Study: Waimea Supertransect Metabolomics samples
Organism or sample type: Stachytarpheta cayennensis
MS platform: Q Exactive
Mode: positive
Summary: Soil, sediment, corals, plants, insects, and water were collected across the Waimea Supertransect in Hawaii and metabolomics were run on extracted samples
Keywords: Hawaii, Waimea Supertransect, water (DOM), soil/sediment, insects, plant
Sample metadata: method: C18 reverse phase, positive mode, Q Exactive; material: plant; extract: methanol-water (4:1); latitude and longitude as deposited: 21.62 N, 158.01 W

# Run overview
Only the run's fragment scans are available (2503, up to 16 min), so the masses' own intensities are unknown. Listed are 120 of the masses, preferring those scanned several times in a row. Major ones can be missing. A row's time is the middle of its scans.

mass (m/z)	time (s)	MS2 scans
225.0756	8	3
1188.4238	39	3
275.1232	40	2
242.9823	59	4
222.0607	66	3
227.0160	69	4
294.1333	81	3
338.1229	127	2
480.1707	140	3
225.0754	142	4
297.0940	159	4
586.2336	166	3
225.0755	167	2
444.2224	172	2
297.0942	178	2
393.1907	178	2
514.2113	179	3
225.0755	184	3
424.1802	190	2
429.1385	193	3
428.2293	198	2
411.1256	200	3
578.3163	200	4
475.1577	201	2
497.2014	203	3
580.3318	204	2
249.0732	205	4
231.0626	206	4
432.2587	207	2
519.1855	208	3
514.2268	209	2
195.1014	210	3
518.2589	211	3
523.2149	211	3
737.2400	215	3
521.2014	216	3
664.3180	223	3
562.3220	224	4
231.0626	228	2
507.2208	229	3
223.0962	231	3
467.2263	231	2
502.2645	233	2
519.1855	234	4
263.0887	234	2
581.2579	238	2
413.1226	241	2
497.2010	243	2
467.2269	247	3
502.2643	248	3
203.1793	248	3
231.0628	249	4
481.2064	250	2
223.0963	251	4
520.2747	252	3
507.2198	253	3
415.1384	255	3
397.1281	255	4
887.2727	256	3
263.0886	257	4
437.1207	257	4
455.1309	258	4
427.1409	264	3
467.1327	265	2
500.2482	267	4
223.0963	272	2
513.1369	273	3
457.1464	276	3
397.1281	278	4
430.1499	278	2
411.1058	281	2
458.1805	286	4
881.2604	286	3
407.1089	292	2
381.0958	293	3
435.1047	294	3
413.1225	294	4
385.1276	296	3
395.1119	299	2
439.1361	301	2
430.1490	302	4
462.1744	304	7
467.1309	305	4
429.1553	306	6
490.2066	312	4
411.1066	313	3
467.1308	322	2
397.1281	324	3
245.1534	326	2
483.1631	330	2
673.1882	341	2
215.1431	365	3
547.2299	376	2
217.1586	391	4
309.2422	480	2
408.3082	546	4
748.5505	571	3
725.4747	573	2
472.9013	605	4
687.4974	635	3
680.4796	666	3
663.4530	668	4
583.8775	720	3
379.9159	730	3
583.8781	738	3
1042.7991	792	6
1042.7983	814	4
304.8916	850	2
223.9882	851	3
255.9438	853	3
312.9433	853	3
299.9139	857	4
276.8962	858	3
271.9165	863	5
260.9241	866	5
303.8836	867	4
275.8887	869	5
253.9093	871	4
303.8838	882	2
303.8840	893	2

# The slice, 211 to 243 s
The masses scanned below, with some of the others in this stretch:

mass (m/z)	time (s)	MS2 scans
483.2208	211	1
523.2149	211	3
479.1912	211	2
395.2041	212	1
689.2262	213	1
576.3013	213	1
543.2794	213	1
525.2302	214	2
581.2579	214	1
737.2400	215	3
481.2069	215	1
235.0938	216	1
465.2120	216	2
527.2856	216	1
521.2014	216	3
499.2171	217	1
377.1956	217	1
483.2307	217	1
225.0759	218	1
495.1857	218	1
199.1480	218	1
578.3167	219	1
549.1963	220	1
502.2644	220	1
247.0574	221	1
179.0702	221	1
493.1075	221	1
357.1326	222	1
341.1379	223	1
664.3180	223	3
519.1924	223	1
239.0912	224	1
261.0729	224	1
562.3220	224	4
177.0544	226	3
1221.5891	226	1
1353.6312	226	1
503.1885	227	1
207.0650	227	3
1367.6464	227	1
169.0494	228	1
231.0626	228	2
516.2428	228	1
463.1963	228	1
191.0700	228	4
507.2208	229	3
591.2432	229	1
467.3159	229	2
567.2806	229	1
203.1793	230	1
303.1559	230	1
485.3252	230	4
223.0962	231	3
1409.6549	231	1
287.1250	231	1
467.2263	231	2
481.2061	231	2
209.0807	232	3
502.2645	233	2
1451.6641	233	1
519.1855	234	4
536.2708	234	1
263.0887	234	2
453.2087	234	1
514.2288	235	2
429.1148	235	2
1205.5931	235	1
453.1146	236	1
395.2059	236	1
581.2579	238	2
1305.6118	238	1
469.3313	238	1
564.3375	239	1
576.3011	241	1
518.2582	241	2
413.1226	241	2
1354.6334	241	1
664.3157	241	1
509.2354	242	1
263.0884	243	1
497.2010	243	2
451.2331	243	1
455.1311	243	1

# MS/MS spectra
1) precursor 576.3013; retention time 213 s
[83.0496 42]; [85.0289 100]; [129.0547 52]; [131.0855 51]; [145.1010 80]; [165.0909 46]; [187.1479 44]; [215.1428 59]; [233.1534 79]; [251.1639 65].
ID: Likely formula C27H42O12 ([M+NH4]+, ion C27H46NO12+). (p = 0.98).
Assigned peaks:
- 251.1639 C15H23O3+
- 233.1534 C15H21O2+
- 215.1428 C15H19O+
- 187.1479 C14H19+
- 165.0909 C10H13O2+
- 145.1010 C11H13+
- 131.0855 C10H11+
- 129.0547 C6H9O3+
- 85.0289 C4H5O2+
- 83.0496 C5H7O+

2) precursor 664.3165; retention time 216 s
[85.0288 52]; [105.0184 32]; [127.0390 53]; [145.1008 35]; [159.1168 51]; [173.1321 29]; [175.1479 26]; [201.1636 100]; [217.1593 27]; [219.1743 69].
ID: Likely formula C30H46O15 ([M+NH4]+, ion C30H50NO15+). (p = 0.96). Class: Prenol lipids.
Assigned peaks:
- 219.1743 C15H23O+
- 217.1593 C15H21O+
- 201.1636 C15H21+
- 175.1479 C13H19+
- 173.1321 C13H17+
- 159.1168 C12H15+
- 145.1008 C11H13+
- 127.0390 C6H7O3+
- 105.0184 C3H5O4+
- 85.0288 C4H5O2+

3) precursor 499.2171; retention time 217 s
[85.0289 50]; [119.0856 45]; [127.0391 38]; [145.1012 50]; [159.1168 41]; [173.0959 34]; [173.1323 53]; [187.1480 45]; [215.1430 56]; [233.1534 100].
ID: Composition C24H35O11+; not identified further. (p = 0.99). Class: Prenol lipids.
Assigned peaks:
- 233.1534 C15H21O2+
- 215.1430 C15H19O+
- 187.1480 C14H19+
- 173.1323 C13H17+
- 173.0959 C12H13O+
- 159.1168 C12H15+
- 145.1012 C11H13+
- 127.0391 C6H7O3+
- 119.0856 C9H11+
- 85.0289 C4H5O2+

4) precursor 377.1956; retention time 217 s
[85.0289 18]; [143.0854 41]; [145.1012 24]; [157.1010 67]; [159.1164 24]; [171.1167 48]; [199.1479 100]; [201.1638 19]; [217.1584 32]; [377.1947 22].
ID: Composition C21H29O6+; not identified further. (p = 1.00).
Assigned peaks:
- 377.1947 precursor
- 217.1584 C15H21O+
- 201.1638 C15H21+
- 199.1479 C15H19+
- 171.1167 C13H15+
- 159.1164 C12H15+
- 157.1010 C12H13+
- 145.1012 C11H13+
- 143.0854 C11H11+
- 85.0289 C4H5O2+

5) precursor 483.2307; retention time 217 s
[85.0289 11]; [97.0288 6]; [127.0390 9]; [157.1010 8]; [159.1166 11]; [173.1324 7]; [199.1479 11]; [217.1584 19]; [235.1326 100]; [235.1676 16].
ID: Fragments with one fitting formula: 173.1324 C13H17+, 159.1166 C12H15+, 157.1010 C12H13+, 127.0390 C6H7O3+, 97.0288 C5H5O2+, 85.0289 C4H5O2+. No confident formula. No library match.

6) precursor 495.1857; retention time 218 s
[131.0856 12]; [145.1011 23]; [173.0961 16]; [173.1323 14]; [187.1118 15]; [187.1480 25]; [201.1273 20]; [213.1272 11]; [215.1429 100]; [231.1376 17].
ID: Formula only (level 4): C24H30O11, [M+H]+.
Assigned peaks:
- 231.1376 C15H19O2+
- 215.1429 C15H19O+
- 213.1272 C15H17O+
- 201.1273 C14H17O+
- 187.1480 C14H19+
- 187.1118 C13H15O+
- 173.1323 C13H17+
- 173.0961 C12H13O+
- 145.1011 C11H13+
- 131.0856 C10H11+

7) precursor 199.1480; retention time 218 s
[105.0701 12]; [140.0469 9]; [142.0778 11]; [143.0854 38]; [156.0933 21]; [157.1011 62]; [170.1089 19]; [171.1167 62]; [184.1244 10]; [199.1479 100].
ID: Composition C15H19+; not identified further. (p = 1.00).
Assigned peaks:
- 199.1479 precursor
- 184.1244 C14H16+•
- 171.1167 C13H15+
- 170.1089 C13H14+•
- 157.1011 C12H13+
- 156.0933 C12H12+•
- 143.0854 C11H11+
- 142.0778 C11H10+•
- 105.0701 C8H9+

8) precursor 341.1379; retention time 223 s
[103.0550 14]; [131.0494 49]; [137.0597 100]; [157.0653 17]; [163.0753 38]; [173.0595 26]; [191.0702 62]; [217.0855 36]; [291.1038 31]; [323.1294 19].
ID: Composition C20H21O5+; not identified further. (p = 1.00).
Assigned peaks:
- 217.0855 C13H13O3+
- 191.0702 C11H11O3+
- 173.0595 C11H9O2+
- 163.0753 C10H11O2+
- 157.0653 C11H9O+
- 137.0597 C8H9O2+
- 131.0494 C9H7O+
- 103.0550 C8H7+

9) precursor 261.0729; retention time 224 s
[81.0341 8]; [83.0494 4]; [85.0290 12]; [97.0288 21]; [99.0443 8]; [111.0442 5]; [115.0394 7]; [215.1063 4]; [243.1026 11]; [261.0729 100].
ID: Composition C12H14NaO5+; not identified further. Another ion of the same compound would help confirm this. (p = 0.97).
Assigned peaks:
- 261.0729 precursor
- 115.0394 C5H7O3+
- 111.0442 C6H7O2+
- 99.0443 C5H7O2+
- 97.0288 C5H5O2+
- 85.0290 C4H5O2+
- 83.0494 C5H7O+
- 81.0341 C5H5O+

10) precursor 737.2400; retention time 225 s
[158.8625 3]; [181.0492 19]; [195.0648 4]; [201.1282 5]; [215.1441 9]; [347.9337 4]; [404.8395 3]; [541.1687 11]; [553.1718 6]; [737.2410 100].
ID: Ion formula probably C36H42NaO15+. A better scan would help confirm this. (p = 0.73).
Assigned peaks:
- 737.2410 precursor
- 553.1718 C29H29O11+
- 541.1687 C26H30NaO11+
- 215.1441 C15H19O+
- 201.1282 C14H17O+
- 195.0648 C10H11O4+
- 181.0492 C9H9O4+

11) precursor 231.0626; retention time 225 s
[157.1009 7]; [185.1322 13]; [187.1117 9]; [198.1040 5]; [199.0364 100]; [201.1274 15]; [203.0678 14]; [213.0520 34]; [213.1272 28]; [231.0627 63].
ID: Likely formula C11H12O4 ([M+Na]+, ion C11H12NaO4+). (p = 0.85).
Assigned peaks:
- 231.0627 precursor
- 213.0520 C11H10NaO3+
- 203.0678 C10H12NaO3+
- 199.0364 C10H8NaO3+

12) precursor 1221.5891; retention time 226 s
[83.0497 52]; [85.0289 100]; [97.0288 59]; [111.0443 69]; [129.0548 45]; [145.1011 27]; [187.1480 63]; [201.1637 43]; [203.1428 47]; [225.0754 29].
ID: Composition C58H93O27+; not identified further. (p = 0.99). Class: Prenol lipids.
Assigned peaks:
- 225.0754 C11H13O5+
- 203.1428 C14H19O+
- 201.1637 C15H21+
- 187.1480 C14H19+
- 145.1011 C11H13+
- 129.0548 C6H9O3+
- 111.0443 C6H7O2+
- 97.0288 C5H5O2+
- 85.0289 C4H5O2+
- 83.0497 C5H7O+

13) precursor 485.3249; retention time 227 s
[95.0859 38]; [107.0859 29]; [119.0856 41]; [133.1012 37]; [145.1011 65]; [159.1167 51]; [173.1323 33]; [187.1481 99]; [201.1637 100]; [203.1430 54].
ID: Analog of ilexgeninA (CC1CCC2(C(=O)O)CCC3(C)C(=CCC4C5(C)CCC(O)C(C)(C(=O)O)C5CCC43C)C2C1(C)O); mass difference -18.0106, -H2O. That gives C30H45O5+. Suggests water lost: an anhydro form, or an in-source dehydration ion of the same compound. The formula is firmer than the structure.
Assigned peaks:
- 203.1430 C14H19O+
- 201.1637 C15H21+
- 187.1481 C14H19+
- 173.1323 C13H17+
- 159.1167 C12H15+
- 145.1011 C11H13+
- 133.1012 C10H13+
- 119.0856 C9H11+
- 107.0859 C8H11+
- 95.0859 C7H11+

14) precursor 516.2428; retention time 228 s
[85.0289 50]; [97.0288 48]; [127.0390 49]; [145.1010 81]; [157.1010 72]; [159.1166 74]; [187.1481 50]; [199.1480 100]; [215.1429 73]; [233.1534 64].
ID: Likely formula C24H34O11 ([M+NH4]+, ion C24H38NO11+). (p = 0.99). Class: Prenol lipids.
Assigned peaks:
- 233.1534 C15H21O2+
- 215.1429 C15H19O+
- 199.1480 C15H19+
- 187.1481 C14H19+
- 159.1166 C12H15+
- 157.1010 C12H13+
- 145.1010 C11H13+
- 127.0390 C6H7O3+
- 97.0288 C5H5O2+
- 85.0289 C4H5O2+

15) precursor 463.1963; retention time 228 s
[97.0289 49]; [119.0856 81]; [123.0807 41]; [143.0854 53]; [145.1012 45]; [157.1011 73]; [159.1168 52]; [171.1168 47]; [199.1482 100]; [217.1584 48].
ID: Elutes with scan 14, and the two masses fit one molecule, C24H34O11, as [M+NH4]+ there and [M+H-2H2O]+ here. That would make the ion C24H31O9+.
Assigned peaks:
- 217.1584 C15H21O+
- 199.1482 C15H19+
- 171.1168 C13H15+
- 159.1168 C12H15+
- 157.1011 C12H13+
- 145.1012 C11H13+
- 143.0854 C11H11+
- 123.0807 C8H11O+
- 119.0856 C9H11+
- 97.0289 C5H5O2+

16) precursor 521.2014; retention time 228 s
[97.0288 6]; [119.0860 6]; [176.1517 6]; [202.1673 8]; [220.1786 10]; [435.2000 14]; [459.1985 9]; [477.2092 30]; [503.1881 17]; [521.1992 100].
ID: Ion formula probably C26H33O11+. Another ion of the same compound would help confirm this.

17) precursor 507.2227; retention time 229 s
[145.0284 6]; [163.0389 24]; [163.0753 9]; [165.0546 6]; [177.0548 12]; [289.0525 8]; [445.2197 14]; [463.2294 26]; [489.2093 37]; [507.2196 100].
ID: No confident formula. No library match.

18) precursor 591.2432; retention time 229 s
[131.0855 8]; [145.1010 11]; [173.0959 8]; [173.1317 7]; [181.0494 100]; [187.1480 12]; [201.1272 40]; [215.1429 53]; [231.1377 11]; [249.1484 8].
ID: Composition C30H39O12+; not identified further. (p = 0.90).
Assigned peaks:
- 249.1484 C15H21O3+
- 231.1377 C15H19O2+
- 215.1429 C15H19O+
- 201.1272 C14H17O+
- 187.1480 C14H19+
- 181.0494 C9H9O4+
- 173.1317 C13H17+
- 173.0959 C12H13O+
- 145.1010 C11H13+
- 131.0855 C10H11+

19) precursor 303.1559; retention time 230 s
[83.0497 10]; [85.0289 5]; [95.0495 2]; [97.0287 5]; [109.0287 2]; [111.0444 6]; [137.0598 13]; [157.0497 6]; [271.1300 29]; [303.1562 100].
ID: Neutral losses: CH4O to 271.1300. Fragments with one fitting formula: 157.0497 C7H9O4+, 137.0598 C8H9O2+, 111.0444 C6H7O2+, 109.0287 C6H5O2+, 97.0287 C5H5O2+, 95.0495 C6H7O+, 85.0289 C4H5O2+. No confident formula. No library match.

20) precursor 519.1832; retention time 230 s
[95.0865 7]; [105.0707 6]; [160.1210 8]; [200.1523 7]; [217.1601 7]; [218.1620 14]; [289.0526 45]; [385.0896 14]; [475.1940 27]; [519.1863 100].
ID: Likely formula C24H32O11 ([M+Na]+, ion C24H32NaO11+). A better scan would help confirm this. (p = 0.90).
Assigned peaks:
- 519.1863 precursor
- 475.1940 C23H32NaO9+
- 385.0896 C18H18NaO8+
- 289.0526 C9H14NaO9+
- 105.0707 C8H9+
- 95.0865 C7H11+

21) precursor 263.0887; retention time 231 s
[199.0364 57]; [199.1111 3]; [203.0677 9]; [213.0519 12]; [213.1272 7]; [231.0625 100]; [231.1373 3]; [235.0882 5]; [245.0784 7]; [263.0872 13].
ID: Likely formula C12H16O5 ([M+Na]+, ion C12H16NaO5+). A better scan would help confirm this. (p = 0.92).
Assigned peaks:
- 263.0872 precursor
- 245.0784 C12H14NaO4+
- 231.0625 C11H12NaO4+
- 203.0677 C10H12NaO3+

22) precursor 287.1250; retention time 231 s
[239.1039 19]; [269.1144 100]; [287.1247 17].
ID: Likely formula C15H20O4 ([M+Na]+, ion C15H20NaO4+). (p = 0.96).
Assigned peaks:
- 287.1247 precursor
- 269.1144 C15H18NaO3+
- 239.1039 C14H16NaO2+

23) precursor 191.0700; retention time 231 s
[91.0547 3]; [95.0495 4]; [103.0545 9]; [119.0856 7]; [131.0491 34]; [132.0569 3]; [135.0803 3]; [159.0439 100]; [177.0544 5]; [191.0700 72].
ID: Composition C11H11O3+; not identified further. (p = 1.00).
Assigned peaks:
- 191.0700 precursor
- 177.0544 C10H9O3+
- 159.0439 C10H7O2+
- 131.0491 C9H7O+
- 119.0856 C9H11+
- 103.0545 C8H7+

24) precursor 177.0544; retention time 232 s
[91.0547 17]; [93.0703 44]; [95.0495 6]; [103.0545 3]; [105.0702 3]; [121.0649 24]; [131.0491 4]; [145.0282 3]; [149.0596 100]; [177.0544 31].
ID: Composition C10H9O3+; not identified further. (p = 1.00). Class: Benzofurans.
Assigned peaks:
- 177.0544 precursor
- 149.0596 C9H9O2+
- 121.0649 C8H9O+
- 95.0495 C6H7O+
- 93.0703 C7H9+
- 91.0547 C7H7+

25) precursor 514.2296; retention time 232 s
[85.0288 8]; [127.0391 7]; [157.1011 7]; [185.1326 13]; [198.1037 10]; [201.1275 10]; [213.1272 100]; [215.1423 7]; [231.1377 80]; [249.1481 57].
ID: Elutes with scan 20, and together they fit one molecule, C24H32O11, as [M+Na]+ there and [M+NH4]+ here. So this ion is probably C24H36NO11+.
Assigned peaks:
- 249.1481 C15H21O3+
- 231.1377 C15H19O2+
- 215.1423 C15H19O+
- 213.1272 C15H17O+
- 201.1275 C14H17O+
- 198.1037 C14H14O+•
- 185.1326 C14H17+
- 157.1011 C12H13+
- 127.0391 C6H7O3+
- 85.0288 C4H5O2+

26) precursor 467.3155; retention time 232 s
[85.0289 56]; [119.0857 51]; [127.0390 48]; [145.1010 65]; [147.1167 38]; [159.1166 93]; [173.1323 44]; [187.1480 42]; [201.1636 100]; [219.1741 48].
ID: The ion is best explained as C30H43O4+.
Assigned peaks:
- 219.1741 C15H23O+
- 201.1636 C15H21+
- 187.1480 C14H19+
- 173.1323 C13H17+
- 159.1166 C12H15+
- 147.1167 C11H15+
- 145.1010 C11H13+
- 127.0390 C6H7O3+
- 119.0857 C9H11+
- 85.0289 C4H5O2+

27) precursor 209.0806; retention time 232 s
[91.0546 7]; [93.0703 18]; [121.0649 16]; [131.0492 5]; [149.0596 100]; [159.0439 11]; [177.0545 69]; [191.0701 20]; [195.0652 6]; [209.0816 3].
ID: Composition C11H13O4+; not identified further. (p = 1.00).
Assigned peaks:
- 209.0816 precursor
- 195.0652 C10H11O4+
- 191.0701 C11H11O3+
- 177.0545 C10H9O3+
- 159.0439 C10H7O2+
- 149.0596 C9H9O2+
- 131.0492 C9H7O+
- 121.0649 C8H9O+
- 93.0703 C7H9+
- 91.0546 C7H7+

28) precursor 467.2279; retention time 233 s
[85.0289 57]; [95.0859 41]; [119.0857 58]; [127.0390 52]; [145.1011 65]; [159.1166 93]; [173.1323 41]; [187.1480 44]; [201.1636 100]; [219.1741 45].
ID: Composition C24H35O9+; not identified further. A better scan would help confirm this. (p = 0.93).
Assigned peaks:
- 219.1741 C15H23O+
- 201.1636 C15H21+
- 187.1480 C14H19+
- 173.1323 C13H17+
- 159.1166 C12H15+
- 145.1011 C11H13+
- 127.0390 C6H7O3+
- 119.0857 C9H11+
- 95.0859 C7H11+
- 85.0289 C4H5O2+

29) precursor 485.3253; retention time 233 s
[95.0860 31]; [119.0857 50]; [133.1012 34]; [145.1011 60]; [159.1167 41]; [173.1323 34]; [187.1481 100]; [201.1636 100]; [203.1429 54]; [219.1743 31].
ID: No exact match. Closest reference: ilexgeninA, CC1CCC2(C(=O)O)CCC3(C)C(=CCC4C5(C)CCC(O)C(C)(C(=O)O)C5CCC43C)C2C1(C)O ([M+H]+ 503.3367), shifted by -18.0106 (-H2O). That gives C30H45O5+. Likely change: water lost: an anhydro form, or an in-source dehydration ion of the same compound. The link is tentative.
Assigned peaks:
- 219.1743 C15H23O+
- 203.1429 C14H19O+
- 201.1636 C15H21+
- 187.1481 C14H19+
- 173.1323 C13H17+
- 159.1167 C12H15+
- 145.1011 C11H13+
- 133.1012 C10H13+
- 119.0857 C9H11+
- 95.0860 C7H11+

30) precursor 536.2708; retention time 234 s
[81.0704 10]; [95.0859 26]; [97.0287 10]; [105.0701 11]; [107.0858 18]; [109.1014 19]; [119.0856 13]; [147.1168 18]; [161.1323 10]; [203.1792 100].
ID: Likely formula C24H38O12 ([M+NH4]+, ion C24H42NO12+). (p = 0.92).
Assigned peaks:
- 203.1792 C15H23+
- 161.1323 C12H17+
- 147.1168 C11H15+
- 119.0856 C9H11+
- 109.1014 C8H13+
- 107.0858 C8H11+
- 105.0701 C8H9+
- 97.0287 C5H5O2+
- 95.0859 C7H11+
- 81.0704 C6H9+

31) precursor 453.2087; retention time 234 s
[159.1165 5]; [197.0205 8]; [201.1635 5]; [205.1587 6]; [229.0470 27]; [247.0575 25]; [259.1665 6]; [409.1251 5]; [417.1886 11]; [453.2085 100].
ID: Ion formula probably C21H34NaO9+. (p = 0.64).
Assigned peaks:
- 453.2085 precursor
- 259.1665 C15H24NaO2+
- 247.0575 C11H12NaO5+
- 205.1587 C14H21O+
- 201.1635 C15H21+
- 159.1165 C12H15+

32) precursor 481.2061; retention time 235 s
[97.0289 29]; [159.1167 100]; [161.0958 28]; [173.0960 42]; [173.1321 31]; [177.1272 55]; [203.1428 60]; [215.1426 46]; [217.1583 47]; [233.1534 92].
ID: Elutes with scan 14, and the two masses fit one molecule, C24H34O11, as [M+NH4]+ there and [M+H-H2O]+ here. The ion is then C24H33O10+.
Assigned peaks:
- 233.1534 C15H21O2+
- 217.1583 C15H21O+
- 215.1426 C15H19O+
- 203.1428 C14H19O+
- 177.1272 C12H17O+
- 173.1321 C13H17+
- 173.0960 C12H13O+
- 161.0958 C11H13O+
- 159.1167 C12H15+
- 97.0289 C5H5O2+

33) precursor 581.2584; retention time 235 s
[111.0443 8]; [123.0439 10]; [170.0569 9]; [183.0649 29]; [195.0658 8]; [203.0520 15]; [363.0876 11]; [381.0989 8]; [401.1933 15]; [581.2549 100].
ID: Fragments with one fitting formula: 123.0439 C7H7O2+, 111.0443 C6H7O2+. No confident formula. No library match.

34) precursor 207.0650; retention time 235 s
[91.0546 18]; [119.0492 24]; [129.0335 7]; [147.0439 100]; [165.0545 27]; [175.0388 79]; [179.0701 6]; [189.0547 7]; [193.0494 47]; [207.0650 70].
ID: Composition C11H11O4+; not identified further. May be an in-source fragment. (p = 1.00).
Assigned peaks:
- 207.0650 precursor
- 193.0494 C10H9O4+
- 189.0547 C11H9O3+
- 179.0701 C10H11O3+
- 175.0388 C10H7O3+
- 165.0545 C9H9O3+
- 147.0439 C9H7O2+
- 129.0335 C9H5O+
- 119.0492 C8H7O+
- 91.0546 C7H7+

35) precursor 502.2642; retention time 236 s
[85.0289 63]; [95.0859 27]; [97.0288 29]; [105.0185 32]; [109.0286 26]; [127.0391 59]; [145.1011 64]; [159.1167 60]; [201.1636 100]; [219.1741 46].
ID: Likely formula C24H36O10 ([M+NH4]+, ion C24H40NO10+). (p = 0.99). Class: Prenol lipids.
Assigned peaks:
- 219.1741 C15H23O+
- 201.1636 C15H21+
- 159.1167 C12H15+
- 145.1011 C11H13+
- 127.0391 C6H7O3+
- 109.0286 C6H5O2+
- 105.0185 C3H5O4+
- 97.0288 C5H5O2+
- 95.0859 C7H11+
- 85.0289 C4H5O2+

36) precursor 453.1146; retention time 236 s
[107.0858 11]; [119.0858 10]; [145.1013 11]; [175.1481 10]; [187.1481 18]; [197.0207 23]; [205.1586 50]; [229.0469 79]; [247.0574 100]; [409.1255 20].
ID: Likely formula C22H22O9 ([M+Na]+, ion C22H22NaO9+). (p = 0.92).
Assigned peaks:
- 409.1255 C21H22NaO7+
- 247.0574 C11H12NaO5+
- 229.0469 C11H10NaO4+
- 197.0207 C10H6NaO3+
- 187.1481 C14H19+
- 145.1013 C11H13+
- 119.0858 C9H11+
- 107.0858 C8H11+

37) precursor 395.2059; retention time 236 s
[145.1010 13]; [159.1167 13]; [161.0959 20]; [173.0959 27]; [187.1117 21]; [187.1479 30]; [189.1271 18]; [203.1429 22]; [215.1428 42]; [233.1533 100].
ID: Composition C21H31O7+; not identified further. (p = 0.98).
Assigned peaks:
- 233.1533 C15H21O2+
- 215.1428 C15H19O+
- 203.1429 C14H19O+
- 189.1271 C13H17O+
- 187.1479 C14H19+
- 187.1117 C13H15O+
- 173.0959 C12H13O+
- 161.0959 C11H13O+
- 159.1167 C12H15+
- 145.1010 C11H13+

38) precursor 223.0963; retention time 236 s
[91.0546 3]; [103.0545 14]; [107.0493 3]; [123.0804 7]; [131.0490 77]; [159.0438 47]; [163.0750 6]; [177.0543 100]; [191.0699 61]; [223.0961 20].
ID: Likely formula C12H14O4 ([M+H]+, ion C12H15O4+). (p = 0.91).
Chance of each structure for C12H14O4 [M+H]+:
- dimethyl 2-benzylpropanedioate, COC(=O)C(Cc1ccccc1)C(=O)OC 0.06
- dimethyl 3,3a,6,6a-tetrahydropentalene-1,4-dicarboxylate, COC(=O)C1=CCC2C(C(=O)OC)=CCC12 0.04
- not listed 0.90
Assigned peaks:
- 223.0961 precursor
- 191.0699 C11H11O3+
- 177.0543 C10H9O3+
- 163.0750 C10H11O2+
- 159.0438 C10H7O2+
- 131.0490 C9H7O+
- 123.0804 C8H11O+
- 103.0545 C8H7+

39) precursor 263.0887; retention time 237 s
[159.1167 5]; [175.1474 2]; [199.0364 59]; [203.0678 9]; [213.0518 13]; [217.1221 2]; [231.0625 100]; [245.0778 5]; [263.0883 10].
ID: Ion formula probably C12H16NaO5+. May be an in-source fragment. (p = 0.88).
Assigned peaks:
- 263.0883 precursor
- 245.0778 C12H14NaO4+
- 231.0625 C11H12NaO4+
- 203.0678 C10H12NaO3+

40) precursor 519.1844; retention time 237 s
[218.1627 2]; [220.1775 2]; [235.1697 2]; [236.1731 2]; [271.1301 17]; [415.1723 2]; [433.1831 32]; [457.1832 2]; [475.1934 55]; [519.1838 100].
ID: Likely formula C24H32O11 ([M+Na]+, ion C24H32NaO11+). A better scan would help confirm this. (p = 0.90).
Assigned peaks:
- 519.1838 precursor
- 475.1934 C23H32NaO9+
- 457.1832 C23H30NaO8+
- 433.1831 C21H30NaO8+
- 415.1723 C21H28NaO7+
- 271.1301 C15H20NaO3+

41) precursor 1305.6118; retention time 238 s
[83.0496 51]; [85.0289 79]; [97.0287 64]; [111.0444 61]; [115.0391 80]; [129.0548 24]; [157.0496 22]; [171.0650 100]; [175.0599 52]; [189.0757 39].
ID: Tentatively CC(=O)OCC1(O)COC(OC2C(O)C(OC3C(OC(=O)C45CCC(C)(C)CC4C4=CCC6C7(C)CC(O)C(OC8OC(CO)C(O)C(O)C8O)C(C)(C(=O)O)C7CCC6(C)C4(C)CC5)OC(C)C(OC(C)=O)C3O)OC(C)C2OC2OCC(O)C(O)C2O)C1O or a related isomer (C62H96O29, [M+H]+). (p = 0.51).
Assigned peaks:
- 189.0757 C8H13O5+
- 175.0599 C7H11O5+
- 171.0650 C8H11O4+
- 157.0496 C7H9O4+
- 129.0548 C6H9O3+
- 115.0391 C5H7O3+
- 111.0444 C6H7O2+
- 97.0287 C5H5O2+
- 85.0289 C4H5O2+
- 83.0496 C5H7O+

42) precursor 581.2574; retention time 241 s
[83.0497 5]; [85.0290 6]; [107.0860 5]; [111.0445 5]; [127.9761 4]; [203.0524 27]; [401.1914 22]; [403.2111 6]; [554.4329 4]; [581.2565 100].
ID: Fragments with one fitting formula: 111.0445 C6H7O2+, 107.0860 C8H11+, 85.0290 C4H5O2+. No confident formula. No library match.

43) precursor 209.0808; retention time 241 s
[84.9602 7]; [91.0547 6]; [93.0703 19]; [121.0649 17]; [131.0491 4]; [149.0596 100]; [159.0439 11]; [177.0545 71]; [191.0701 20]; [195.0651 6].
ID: Composition C11H13O4+; not identified further. (p = 1.00).
Assigned peaks:
- 195.0651 C10H11O4+
- 191.0701 C11H11O3+
- 177.0545 C10H9O3+
- 159.0439 C10H7O2+
- 149.0596 C9H9O2+
- 131.0491 C9H7O+
- 121.0649 C8H9O+
- 93.0703 C7H9+
- 91.0547 C7H7+

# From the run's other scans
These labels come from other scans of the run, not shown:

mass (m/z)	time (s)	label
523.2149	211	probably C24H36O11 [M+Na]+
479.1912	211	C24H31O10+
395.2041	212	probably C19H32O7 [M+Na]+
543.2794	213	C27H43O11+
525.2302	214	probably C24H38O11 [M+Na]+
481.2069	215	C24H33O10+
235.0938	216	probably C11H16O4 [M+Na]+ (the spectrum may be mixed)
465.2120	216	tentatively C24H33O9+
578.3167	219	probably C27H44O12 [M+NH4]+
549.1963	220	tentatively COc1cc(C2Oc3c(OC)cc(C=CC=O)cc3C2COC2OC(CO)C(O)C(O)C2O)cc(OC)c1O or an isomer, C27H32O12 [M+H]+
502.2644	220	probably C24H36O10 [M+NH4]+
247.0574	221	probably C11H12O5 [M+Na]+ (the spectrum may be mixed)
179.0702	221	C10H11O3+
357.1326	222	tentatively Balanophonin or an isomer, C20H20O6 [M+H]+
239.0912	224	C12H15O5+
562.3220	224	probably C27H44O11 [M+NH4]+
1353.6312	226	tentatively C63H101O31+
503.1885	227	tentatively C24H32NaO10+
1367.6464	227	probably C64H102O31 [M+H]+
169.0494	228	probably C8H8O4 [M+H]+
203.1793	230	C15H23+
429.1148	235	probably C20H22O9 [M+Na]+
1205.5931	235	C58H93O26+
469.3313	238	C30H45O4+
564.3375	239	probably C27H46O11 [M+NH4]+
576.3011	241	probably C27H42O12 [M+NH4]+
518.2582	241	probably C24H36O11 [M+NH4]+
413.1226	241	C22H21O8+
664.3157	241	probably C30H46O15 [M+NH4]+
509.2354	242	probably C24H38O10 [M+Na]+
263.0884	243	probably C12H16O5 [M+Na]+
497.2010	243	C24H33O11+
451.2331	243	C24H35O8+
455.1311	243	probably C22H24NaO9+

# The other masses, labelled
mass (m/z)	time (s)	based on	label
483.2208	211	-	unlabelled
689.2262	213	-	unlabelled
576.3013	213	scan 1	probably C27H42O12 [M+NH4]+
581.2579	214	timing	probably [M+Na]+ of the molecule that gives 576.3013 (C27H42O12)
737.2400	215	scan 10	tentatively C36H42NaO15+
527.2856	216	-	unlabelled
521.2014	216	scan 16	tentatively C26H33O11+
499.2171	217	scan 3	C24H35O11+
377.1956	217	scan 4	C21H29O6+
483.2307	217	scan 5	unlabelled
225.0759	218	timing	probably [M+H]+ of the molecule that gives 247.0574 (C11H12O5)
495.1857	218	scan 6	probably C24H30O11 [M+H]+
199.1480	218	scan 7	C15H19+
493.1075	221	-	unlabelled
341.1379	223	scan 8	C20H21O5+
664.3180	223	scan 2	probably C30H46O15 [M+NH4]+
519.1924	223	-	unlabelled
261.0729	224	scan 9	probably C12H14NaO5+
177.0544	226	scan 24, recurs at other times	C10H9O3+ (perhaps background, or a peak's tail)
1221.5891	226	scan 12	C58H93O27+
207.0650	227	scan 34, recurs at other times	C11H11O4+ (perhaps background, or a peak's tail)
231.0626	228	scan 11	probably C11H12O4 [M+Na]+
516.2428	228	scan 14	probably C24H34O11 [M+NH4]+
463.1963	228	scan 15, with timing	probably [M+H-2H2O]+ of the molecule that gives 516.2428 (C24H34O11)
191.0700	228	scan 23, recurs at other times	C11H11O3+ (perhaps background, or a peak's tail)
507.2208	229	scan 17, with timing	probably [M+Na]+ of the molecule that gives 502.2645 (C24H36O10)
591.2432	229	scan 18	C30H39O12+
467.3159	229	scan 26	C30H43O4+
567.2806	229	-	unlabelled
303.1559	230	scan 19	unlabelled
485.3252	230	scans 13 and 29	C30H45O5+
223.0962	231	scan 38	probably C12H14O4 [M+H]+
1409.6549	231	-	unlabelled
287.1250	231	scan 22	probably C15H20O4 [M+Na]+
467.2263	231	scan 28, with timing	probably [M+H-H2O]+ of the molecule that gives 502.2645 (C24H36O10)
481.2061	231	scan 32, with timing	probably [M+H-H2O]+ of the molecule that gives 516.2428 (C24H34O11)
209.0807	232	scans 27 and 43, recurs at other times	C11H13O4+ (perhaps background, or a peak's tail)
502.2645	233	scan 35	probably C24H36O10 [M+NH4]+
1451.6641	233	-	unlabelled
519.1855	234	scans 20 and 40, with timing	probably [M+Na]+ of the molecule that gives 514.2288 (C24H32O11)
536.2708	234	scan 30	probably C24H38O12 [M+NH4]+
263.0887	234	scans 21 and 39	probably C12H16O5 [M+Na]+
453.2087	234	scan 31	tentatively C21H34NaO9+
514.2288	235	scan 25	probably C24H32O11 [M+NH4]+
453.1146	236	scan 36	probably C22H22O9 [M+Na]+
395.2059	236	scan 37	C21H31O7+
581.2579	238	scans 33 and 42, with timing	probably [M+Na]+ of the molecule that gives 576.3011 (C27H42O12)
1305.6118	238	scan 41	tentatively CC(=O)OCC1(O)COC(OC2C(O)C(OC3C(OC(=O)C45CCC(C)(C)CC4C4=CCC6C7(C)CC(O)C(OC8OC(CO)C(O)C(O)C8O)C(C)(C(=O)O)C7CCC6(C)C4(C)CC5)OC(C)C(OC(C)=O)C3O)OC(C)C2OC2OCC(O)C(O)C2O)C1O or an isomer, C62H96O29 [M+H]+
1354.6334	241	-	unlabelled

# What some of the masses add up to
- At 213 s, 2 masses probably come from one molecule, C27H42O12: 576.3013 [M+NH4]+ and 581.2579 [M+Na]+.
- At 221 s, 2 masses probably come from one molecule, C11H12O5: 247.0574 [M+Na]+ and 225.0759 [M+H]+.
- At 228 s, 3 masses probably come from one molecule, C24H34O11: 516.2428 [M+NH4]+, 481.2061 [M+H-H2O]+ and 463.1963 [M+H-2H2O]+.
- At 233 s, 3 masses probably come from one molecule, C24H36O10: 502.2645 [M+NH4]+, 507.2208 [M+Na]+ and 467.2263 [M+H-H2O]+.
- At 235 s, 2 masses probably come from one molecule, C24H32O11: 514.2288 [M+NH4]+ and 519.1855 [M+Na]+.
- At 241 s, 2 masses probably come from one molecule, C27H42O12: 576.3011 [M+NH4]+ and 581.2579 [M+Na]+.